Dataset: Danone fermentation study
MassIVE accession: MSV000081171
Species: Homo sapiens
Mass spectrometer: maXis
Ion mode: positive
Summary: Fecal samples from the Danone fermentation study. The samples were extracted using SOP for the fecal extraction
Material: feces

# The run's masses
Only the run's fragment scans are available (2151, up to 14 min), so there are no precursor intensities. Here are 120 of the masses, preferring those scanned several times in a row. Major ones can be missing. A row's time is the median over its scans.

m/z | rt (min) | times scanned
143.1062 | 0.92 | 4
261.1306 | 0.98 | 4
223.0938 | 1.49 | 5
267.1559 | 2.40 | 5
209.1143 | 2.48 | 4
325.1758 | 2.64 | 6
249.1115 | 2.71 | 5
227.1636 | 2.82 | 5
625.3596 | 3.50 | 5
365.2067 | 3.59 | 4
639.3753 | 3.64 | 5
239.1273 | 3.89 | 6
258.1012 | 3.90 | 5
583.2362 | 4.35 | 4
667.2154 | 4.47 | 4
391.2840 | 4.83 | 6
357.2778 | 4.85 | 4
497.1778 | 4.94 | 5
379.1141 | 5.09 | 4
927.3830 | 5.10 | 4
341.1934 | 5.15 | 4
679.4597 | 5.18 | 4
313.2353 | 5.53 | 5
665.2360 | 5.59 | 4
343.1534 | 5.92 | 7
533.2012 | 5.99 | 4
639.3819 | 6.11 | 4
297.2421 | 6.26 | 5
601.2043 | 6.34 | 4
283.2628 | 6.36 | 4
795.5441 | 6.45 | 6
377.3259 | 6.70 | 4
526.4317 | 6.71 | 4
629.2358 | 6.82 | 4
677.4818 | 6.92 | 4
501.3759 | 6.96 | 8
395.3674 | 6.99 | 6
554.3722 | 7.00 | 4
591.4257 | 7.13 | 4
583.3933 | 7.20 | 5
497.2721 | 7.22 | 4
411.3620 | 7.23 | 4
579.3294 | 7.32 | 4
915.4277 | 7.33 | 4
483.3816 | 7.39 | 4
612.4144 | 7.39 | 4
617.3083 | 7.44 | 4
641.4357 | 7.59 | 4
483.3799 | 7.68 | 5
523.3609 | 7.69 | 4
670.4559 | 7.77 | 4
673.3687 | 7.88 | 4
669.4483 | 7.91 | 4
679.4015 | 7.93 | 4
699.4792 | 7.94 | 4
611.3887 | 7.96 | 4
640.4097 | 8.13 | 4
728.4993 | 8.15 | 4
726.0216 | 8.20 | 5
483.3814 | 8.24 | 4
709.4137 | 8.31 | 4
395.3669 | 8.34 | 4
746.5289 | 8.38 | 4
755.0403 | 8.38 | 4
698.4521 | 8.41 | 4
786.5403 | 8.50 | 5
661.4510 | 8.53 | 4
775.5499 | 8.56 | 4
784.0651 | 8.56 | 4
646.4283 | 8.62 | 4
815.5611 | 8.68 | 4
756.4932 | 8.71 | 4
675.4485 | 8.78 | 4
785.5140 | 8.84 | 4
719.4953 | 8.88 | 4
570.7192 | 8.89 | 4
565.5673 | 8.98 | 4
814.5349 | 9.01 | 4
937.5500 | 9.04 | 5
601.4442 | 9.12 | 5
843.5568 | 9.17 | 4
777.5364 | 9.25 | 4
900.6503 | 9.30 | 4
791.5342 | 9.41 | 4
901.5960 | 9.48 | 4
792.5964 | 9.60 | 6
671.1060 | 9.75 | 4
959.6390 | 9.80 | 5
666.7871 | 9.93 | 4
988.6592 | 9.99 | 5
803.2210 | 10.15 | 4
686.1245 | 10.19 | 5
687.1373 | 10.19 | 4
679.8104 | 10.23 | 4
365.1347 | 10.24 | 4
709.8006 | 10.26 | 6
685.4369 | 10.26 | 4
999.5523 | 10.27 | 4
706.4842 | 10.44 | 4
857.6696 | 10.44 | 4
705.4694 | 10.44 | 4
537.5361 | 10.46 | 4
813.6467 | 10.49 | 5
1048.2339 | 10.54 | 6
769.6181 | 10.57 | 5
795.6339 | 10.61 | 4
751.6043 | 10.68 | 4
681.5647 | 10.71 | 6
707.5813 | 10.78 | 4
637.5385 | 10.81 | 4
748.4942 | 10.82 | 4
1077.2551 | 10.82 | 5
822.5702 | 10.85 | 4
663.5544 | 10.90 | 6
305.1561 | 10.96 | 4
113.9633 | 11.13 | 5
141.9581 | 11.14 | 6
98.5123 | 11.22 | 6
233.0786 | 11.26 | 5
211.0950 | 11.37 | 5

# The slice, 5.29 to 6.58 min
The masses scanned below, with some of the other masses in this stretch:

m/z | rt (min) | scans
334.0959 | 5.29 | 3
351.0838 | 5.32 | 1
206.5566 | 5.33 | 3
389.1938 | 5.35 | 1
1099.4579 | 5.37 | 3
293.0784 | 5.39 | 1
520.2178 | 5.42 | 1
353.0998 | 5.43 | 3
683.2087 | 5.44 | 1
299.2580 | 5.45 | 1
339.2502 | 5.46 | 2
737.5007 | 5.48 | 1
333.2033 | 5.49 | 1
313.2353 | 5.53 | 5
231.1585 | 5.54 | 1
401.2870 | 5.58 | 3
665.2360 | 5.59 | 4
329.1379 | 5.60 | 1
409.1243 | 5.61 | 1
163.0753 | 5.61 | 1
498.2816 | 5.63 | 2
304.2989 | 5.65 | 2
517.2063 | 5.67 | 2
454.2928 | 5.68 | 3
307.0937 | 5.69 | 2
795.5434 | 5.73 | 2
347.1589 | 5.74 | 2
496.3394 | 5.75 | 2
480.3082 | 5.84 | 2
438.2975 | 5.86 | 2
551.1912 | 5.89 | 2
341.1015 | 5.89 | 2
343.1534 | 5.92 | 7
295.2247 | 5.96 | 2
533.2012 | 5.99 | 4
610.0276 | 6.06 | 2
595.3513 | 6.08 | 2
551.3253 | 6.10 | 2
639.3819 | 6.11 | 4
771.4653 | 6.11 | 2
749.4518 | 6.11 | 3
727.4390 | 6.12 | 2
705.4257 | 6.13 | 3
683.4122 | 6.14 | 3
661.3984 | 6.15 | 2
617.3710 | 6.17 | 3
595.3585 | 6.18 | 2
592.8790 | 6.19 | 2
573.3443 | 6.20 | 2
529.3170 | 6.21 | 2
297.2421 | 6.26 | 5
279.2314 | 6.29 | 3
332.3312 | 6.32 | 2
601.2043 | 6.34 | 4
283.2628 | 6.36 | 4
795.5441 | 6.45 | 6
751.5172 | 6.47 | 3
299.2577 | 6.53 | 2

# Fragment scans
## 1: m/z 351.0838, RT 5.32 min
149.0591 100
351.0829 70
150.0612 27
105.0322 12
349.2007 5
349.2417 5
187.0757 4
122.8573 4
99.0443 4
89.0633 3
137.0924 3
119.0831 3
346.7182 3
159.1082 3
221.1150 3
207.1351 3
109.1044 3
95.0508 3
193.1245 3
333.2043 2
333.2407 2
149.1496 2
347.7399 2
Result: Best ion formula, uncertain: C18H16NaO6+. A better scan would help confirm this.
Assigned peaks:
351.0829 C18H16NaO6+ (precursor)
187.0757 C12H11O2+
149.0591 C9H9O2+

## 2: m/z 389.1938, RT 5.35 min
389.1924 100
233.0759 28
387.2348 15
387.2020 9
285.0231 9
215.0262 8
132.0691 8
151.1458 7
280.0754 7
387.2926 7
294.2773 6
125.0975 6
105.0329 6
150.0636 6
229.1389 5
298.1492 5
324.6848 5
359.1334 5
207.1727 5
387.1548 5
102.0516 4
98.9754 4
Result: Best ion formula, uncertain: C20H30NaO6+. A better scan would help confirm this.

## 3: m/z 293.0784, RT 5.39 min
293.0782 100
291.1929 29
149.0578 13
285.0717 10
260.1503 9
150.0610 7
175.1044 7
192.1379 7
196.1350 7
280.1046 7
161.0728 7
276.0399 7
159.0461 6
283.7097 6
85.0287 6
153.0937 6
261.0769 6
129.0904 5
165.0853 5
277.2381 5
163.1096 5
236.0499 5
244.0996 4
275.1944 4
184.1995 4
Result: Best ion formula, uncertain: C16H14NaO4+. A better scan would help confirm this.

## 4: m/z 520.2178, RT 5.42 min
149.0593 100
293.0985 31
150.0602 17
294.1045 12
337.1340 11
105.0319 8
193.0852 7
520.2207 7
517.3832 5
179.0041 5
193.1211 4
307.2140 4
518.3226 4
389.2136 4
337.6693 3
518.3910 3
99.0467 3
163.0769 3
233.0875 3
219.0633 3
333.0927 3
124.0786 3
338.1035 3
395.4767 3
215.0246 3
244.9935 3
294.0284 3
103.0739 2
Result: Best ion formula, uncertain: C26H34NO10+. A better scan would help confirm this.
Assigned peaks:
520.2207 C26H34NO10+ (precursor)
193.0852 C11H13O3+
149.0593 C9H9O2+

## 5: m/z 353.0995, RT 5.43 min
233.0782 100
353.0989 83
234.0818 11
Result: Best ion formula, uncertain: C18H18NaO6+.
Assigned peaks:
353.0989 C18H18NaO6+ (precursor)
233.0782 C11H14NaO4+

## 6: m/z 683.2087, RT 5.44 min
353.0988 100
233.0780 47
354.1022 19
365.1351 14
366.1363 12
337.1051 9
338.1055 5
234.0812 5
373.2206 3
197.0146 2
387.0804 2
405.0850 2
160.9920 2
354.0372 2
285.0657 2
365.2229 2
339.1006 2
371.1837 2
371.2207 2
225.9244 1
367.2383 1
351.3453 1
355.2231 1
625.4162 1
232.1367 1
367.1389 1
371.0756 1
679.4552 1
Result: Best ion formula, uncertain: C36H36NaO12+. A better scan would help confirm this.
Assigned peaks:
365.1351 C20H22NaO5+
353.0988 C18H18NaO6+
233.0780 C11H14NaO4+

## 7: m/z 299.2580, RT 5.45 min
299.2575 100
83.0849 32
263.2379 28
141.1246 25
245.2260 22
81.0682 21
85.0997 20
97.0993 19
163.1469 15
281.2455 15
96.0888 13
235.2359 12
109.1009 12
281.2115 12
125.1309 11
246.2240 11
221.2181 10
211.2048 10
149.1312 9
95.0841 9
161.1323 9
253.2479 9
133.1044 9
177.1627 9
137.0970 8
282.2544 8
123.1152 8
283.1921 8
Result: The ion is C18H35O3+.

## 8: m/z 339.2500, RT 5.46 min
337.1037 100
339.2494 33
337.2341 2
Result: Best ion formula, uncertain: C18H36NaO4+. A better scan would help confirm this. Much of the strong signal is not assigned to this ion.

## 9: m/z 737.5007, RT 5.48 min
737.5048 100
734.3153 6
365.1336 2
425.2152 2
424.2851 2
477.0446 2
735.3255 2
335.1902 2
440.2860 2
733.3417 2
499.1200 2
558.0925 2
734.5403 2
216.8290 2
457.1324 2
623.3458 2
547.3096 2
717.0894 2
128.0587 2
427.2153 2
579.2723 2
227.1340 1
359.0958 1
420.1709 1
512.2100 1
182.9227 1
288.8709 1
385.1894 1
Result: The ion is C36H74NaO13+. Another ion of the same compound would help confirm this.

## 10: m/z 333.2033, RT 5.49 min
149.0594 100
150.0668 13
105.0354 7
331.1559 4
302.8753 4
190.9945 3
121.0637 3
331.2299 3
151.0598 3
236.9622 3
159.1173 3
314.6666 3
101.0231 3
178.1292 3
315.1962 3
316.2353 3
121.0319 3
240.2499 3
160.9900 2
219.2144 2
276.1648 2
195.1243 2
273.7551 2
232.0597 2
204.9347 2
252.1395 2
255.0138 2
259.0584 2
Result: C18H30NaO4+; most likely C18H30O4 as [M+Na]+. No structure assigned. Another ion of the same compound would help confirm this.
Assigned peaks:
150.0668 C9H10O2+•
149.0594 C9H9O2+

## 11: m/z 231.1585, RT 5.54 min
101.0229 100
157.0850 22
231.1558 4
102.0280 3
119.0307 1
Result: Likely Dibutyl succinate, CCCCOC(=O)CCC(=O)OCCCC (C12H22O4, [M+H]+). Likely class: Fatty Acyls.
Assigned peaks:
157.0850 C8H13O3+
101.0229 C4H5O3+
Ranked candidates for C12H22O4 [M+H]+:
0.82 Dibutyl succinate, CCCCOC(=O)CCC(=O)OCCCC
0.18 none of these

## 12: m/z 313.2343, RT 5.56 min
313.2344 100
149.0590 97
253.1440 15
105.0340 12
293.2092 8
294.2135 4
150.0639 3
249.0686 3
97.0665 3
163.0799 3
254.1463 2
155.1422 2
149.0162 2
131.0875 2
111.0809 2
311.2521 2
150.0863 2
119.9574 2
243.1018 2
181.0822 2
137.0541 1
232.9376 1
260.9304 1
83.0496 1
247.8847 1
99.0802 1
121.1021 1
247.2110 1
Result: Best ion formula, uncertain: C16H34NaO4+. Another ion of the same compound would help confirm this.

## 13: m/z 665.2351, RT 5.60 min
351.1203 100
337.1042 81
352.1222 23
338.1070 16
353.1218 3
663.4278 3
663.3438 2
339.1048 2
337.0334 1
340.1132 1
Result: Candidate ion formulas, none certain: C37H38NaO10+, score 0.09. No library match.

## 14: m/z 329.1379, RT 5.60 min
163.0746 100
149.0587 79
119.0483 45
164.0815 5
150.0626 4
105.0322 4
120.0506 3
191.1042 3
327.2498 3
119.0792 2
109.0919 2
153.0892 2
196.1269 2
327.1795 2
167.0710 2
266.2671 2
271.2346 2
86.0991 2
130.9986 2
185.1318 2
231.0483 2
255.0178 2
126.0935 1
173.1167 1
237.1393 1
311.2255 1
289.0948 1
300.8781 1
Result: Tentatively 2-(2-benzoyloxyethoxy)ethyl 4-methylbenzoate, Cc1ccc(C(=O)OCCOCCOC(=O)c2ccccc2)cc1 (C19H20O5, [M+H]+). Likely class: Benzene and substituted derivatives.
Assigned peaks:
163.0746 C10H11O2+
149.0587 C9H9O2+
119.0483 C8H7O+
Ranked candidates for C19H20O5 [M+H]+:
0.61 2-(2-benzoyloxyethoxy)ethyl 4-methylbenzoate, Cc1ccc(C(=O)OCCOCCOC(=O)c2ccccc2)cc1
0.39 none of these

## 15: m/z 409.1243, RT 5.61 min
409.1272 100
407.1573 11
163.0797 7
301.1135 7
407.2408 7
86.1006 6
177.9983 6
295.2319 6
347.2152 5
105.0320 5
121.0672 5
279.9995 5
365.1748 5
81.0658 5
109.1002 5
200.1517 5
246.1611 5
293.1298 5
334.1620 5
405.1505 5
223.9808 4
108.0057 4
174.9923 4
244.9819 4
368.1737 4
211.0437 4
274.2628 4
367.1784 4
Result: Best ion formula, uncertain: C21H22NaO7+. A better scan would help confirm this.

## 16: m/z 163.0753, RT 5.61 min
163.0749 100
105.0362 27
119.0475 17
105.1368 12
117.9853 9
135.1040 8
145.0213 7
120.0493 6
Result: The ion is C10H11O2+. A better scan would help confirm this.

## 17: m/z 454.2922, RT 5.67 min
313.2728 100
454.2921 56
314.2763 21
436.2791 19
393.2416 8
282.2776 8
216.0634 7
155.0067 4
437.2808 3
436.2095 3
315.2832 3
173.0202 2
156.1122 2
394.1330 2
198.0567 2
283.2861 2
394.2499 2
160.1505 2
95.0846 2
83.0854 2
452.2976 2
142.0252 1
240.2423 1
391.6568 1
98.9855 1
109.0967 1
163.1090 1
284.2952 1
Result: Fragments are those of a lysophosphatidylethanolamine. Mass fits LPE 16:0, C21H44NO7P, as [M+H]+. The spectrum gives chain length, not branching or attachment site.
Assigned peaks:
454.2921 C21H45NO7P+ (precursor)
436.2791 C21H43NO6P+
393.2416 C19H38O6P+
313.2728 C19H37O3+
282.2776 C18H36NO+
216.0634 C5H15NO6P+

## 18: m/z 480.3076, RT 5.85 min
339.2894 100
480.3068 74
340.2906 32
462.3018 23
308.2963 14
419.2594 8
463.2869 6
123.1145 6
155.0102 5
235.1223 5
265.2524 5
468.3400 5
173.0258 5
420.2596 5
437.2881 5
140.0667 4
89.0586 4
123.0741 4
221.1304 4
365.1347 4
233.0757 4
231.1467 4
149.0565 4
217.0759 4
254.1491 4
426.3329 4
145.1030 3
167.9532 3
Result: Lipid: LPE 18:1 (C23H46NO7P, [M+H]+). Double-bond position and branching are not determined.
Assigned peaks:
480.3068 C23H47NO7P+ (precursor)
339.2894 C21H39O3+
265.2524 C18H33O+
221.1304 C10H22O3P+
155.0102 C3H8O5P+
89.0586 C4H9O2+

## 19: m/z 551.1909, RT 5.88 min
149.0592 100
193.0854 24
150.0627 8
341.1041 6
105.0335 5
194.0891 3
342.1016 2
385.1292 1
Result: C30H31O10+; most likely C30H30O10 as [M+H]+. No structure assigned. Likely class: Benzene and substituted derivatives.
Assigned peaks:
193.0854 C11H13O3+
149.0592 C9H9O2+
105.0335 C7H5O+
Ranked candidates for C30H30O10 [M+H]+:
0.22 O=C(OCCOCCOC(=O)c1ccccc1C(=O)OCCOCCOC(=O)c1ccccc1)c1ccccc1 (in silico)
0.78 none of these

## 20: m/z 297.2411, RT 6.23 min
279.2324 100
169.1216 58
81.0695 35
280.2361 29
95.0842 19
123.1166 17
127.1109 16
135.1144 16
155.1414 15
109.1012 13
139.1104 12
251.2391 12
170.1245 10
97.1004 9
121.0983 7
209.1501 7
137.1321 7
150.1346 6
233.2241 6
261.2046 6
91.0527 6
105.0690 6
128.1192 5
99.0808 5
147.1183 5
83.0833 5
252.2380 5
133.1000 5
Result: The ion is C18H33O3+.
Assigned peaks:
279.2324 C18H31O2+
169.1216 C10H17O2+
137.1321 C10H17+
133.1000 C10H13+
127.1109 C8H15O+
123.1166 C9H15+
109.1012 C8H13+
105.0690 C8H9+
99.0808 C6H11O+
97.1004 C7H13+
81.0695 C6H9+

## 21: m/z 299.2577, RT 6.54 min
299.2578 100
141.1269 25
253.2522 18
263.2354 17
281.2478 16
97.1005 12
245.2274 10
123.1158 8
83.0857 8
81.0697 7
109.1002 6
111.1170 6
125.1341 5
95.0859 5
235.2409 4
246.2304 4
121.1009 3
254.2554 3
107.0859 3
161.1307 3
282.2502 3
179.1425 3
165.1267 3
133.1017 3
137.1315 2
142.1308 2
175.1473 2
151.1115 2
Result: The ion is C18H35O3+. Likely class: Fatty Acyls.
Assigned peaks:
299.2578 C18H35O3+ (precursor)
281.2478 C18H33O2+
263.2354 C18H31O+
253.2522 C17H33O+
245.2274 C18H29+
235.2409 C17H31+
151.1115 C10H15O+
141.1269 C9H17O+
137.1315 C10H17+
133.1017 C10H13+
123.1158 C9H15+
121.1009 C9H13+
111.1170 C8H15+
109.1002 C8H13+
107.0859 C8H11+
97.1005 C7H13+
95.0859 C7H11+
83.0857 C6H11+
81.0697 C6H9+

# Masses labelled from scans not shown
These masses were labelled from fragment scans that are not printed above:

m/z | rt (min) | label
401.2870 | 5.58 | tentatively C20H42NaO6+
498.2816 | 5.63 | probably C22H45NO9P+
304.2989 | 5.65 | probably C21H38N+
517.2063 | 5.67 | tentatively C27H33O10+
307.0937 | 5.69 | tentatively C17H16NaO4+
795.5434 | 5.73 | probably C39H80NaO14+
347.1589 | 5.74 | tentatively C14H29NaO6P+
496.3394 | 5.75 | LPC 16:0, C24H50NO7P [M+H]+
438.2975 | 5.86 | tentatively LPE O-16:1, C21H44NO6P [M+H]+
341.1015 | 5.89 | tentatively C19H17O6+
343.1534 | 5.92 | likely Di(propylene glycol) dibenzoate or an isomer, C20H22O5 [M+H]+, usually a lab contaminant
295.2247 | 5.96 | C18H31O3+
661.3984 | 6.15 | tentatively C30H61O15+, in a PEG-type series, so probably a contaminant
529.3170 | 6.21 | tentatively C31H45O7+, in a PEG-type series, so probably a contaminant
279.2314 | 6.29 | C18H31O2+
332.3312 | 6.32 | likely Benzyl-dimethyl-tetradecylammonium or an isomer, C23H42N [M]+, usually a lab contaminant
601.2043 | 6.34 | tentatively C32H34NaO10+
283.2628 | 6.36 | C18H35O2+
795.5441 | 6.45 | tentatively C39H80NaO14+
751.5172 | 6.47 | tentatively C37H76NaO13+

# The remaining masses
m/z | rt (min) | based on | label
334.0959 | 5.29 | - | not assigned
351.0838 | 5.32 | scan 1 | tentatively C18H16NaO6+
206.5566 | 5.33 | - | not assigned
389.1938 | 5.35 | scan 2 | tentatively C20H30NaO6+
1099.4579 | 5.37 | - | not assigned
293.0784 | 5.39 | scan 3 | tentatively C16H14NaO4+
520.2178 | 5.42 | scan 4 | tentatively C26H34NO10+
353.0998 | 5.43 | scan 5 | tentatively C18H18NaO6+
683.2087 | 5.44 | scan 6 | tentatively C36H36NaO12+
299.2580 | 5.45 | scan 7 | probably C18H35O3+
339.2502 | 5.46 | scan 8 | tentatively C18H36NaO4+ (the spectrum may be mixed)
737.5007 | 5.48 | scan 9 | probably C36H74NaO13+
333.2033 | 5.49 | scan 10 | probably C18H30O4 [M+Na]+
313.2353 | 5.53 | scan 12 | tentatively C16H34NaO4+
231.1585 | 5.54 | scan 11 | likely Dibutyl succinate, C12H22O4 [M+H]+, usually a lab contaminant
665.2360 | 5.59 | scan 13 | not assigned
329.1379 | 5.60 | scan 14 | tentatively 2-(2-benzoyloxyethoxy)ethyl 4-methylbenzoate, C19H20O5 [M+H]+, usually a lab contaminant
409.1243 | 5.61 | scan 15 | tentatively C21H22NaO7+
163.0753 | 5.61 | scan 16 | probably C10H11O2+
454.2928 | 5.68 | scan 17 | LPE 16:0, C21H44NO7P [M+H]+
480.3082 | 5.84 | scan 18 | LPE 18:1, C23H46NO7P [M+H]+
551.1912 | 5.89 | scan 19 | probably C30H30O10 [M+H]+
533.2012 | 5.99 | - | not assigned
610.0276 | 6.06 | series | likely a PEG-type polymer or detergent, in a series with steps of C2H4O
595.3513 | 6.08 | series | likely a PEG-type polymer or detergent, in a series with steps of C2H4O
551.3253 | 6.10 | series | likely a PEG-type polymer or detergent, in a series with steps of C2H4O
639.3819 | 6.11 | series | likely a PEG-type polymer or detergent, in a series with steps of C2H4O
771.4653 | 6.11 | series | likely a PEG-type polymer or detergent, in a series with steps of C2H4O
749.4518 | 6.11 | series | likely a PEG-type polymer or detergent, in a series with steps of C2H4O
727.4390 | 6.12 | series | likely a PEG-type polymer or detergent, in a series with steps of C2H4O
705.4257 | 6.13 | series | likely a PEG-type polymer or detergent, in a series with steps of C2H4O
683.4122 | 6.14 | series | likely a PEG-type polymer or detergent, in a series with steps of C2H4O
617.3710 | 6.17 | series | likely a PEG-type polymer or detergent, in a series with steps of C2H4O
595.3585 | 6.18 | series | likely a PEG-type polymer or detergent, in a series with steps of C2H4O
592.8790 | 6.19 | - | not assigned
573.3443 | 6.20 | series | likely a PEG-type polymer or detergent, in a series with steps of C2H4O
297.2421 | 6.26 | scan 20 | C18H33O3+
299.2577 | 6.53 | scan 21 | C18H35O3+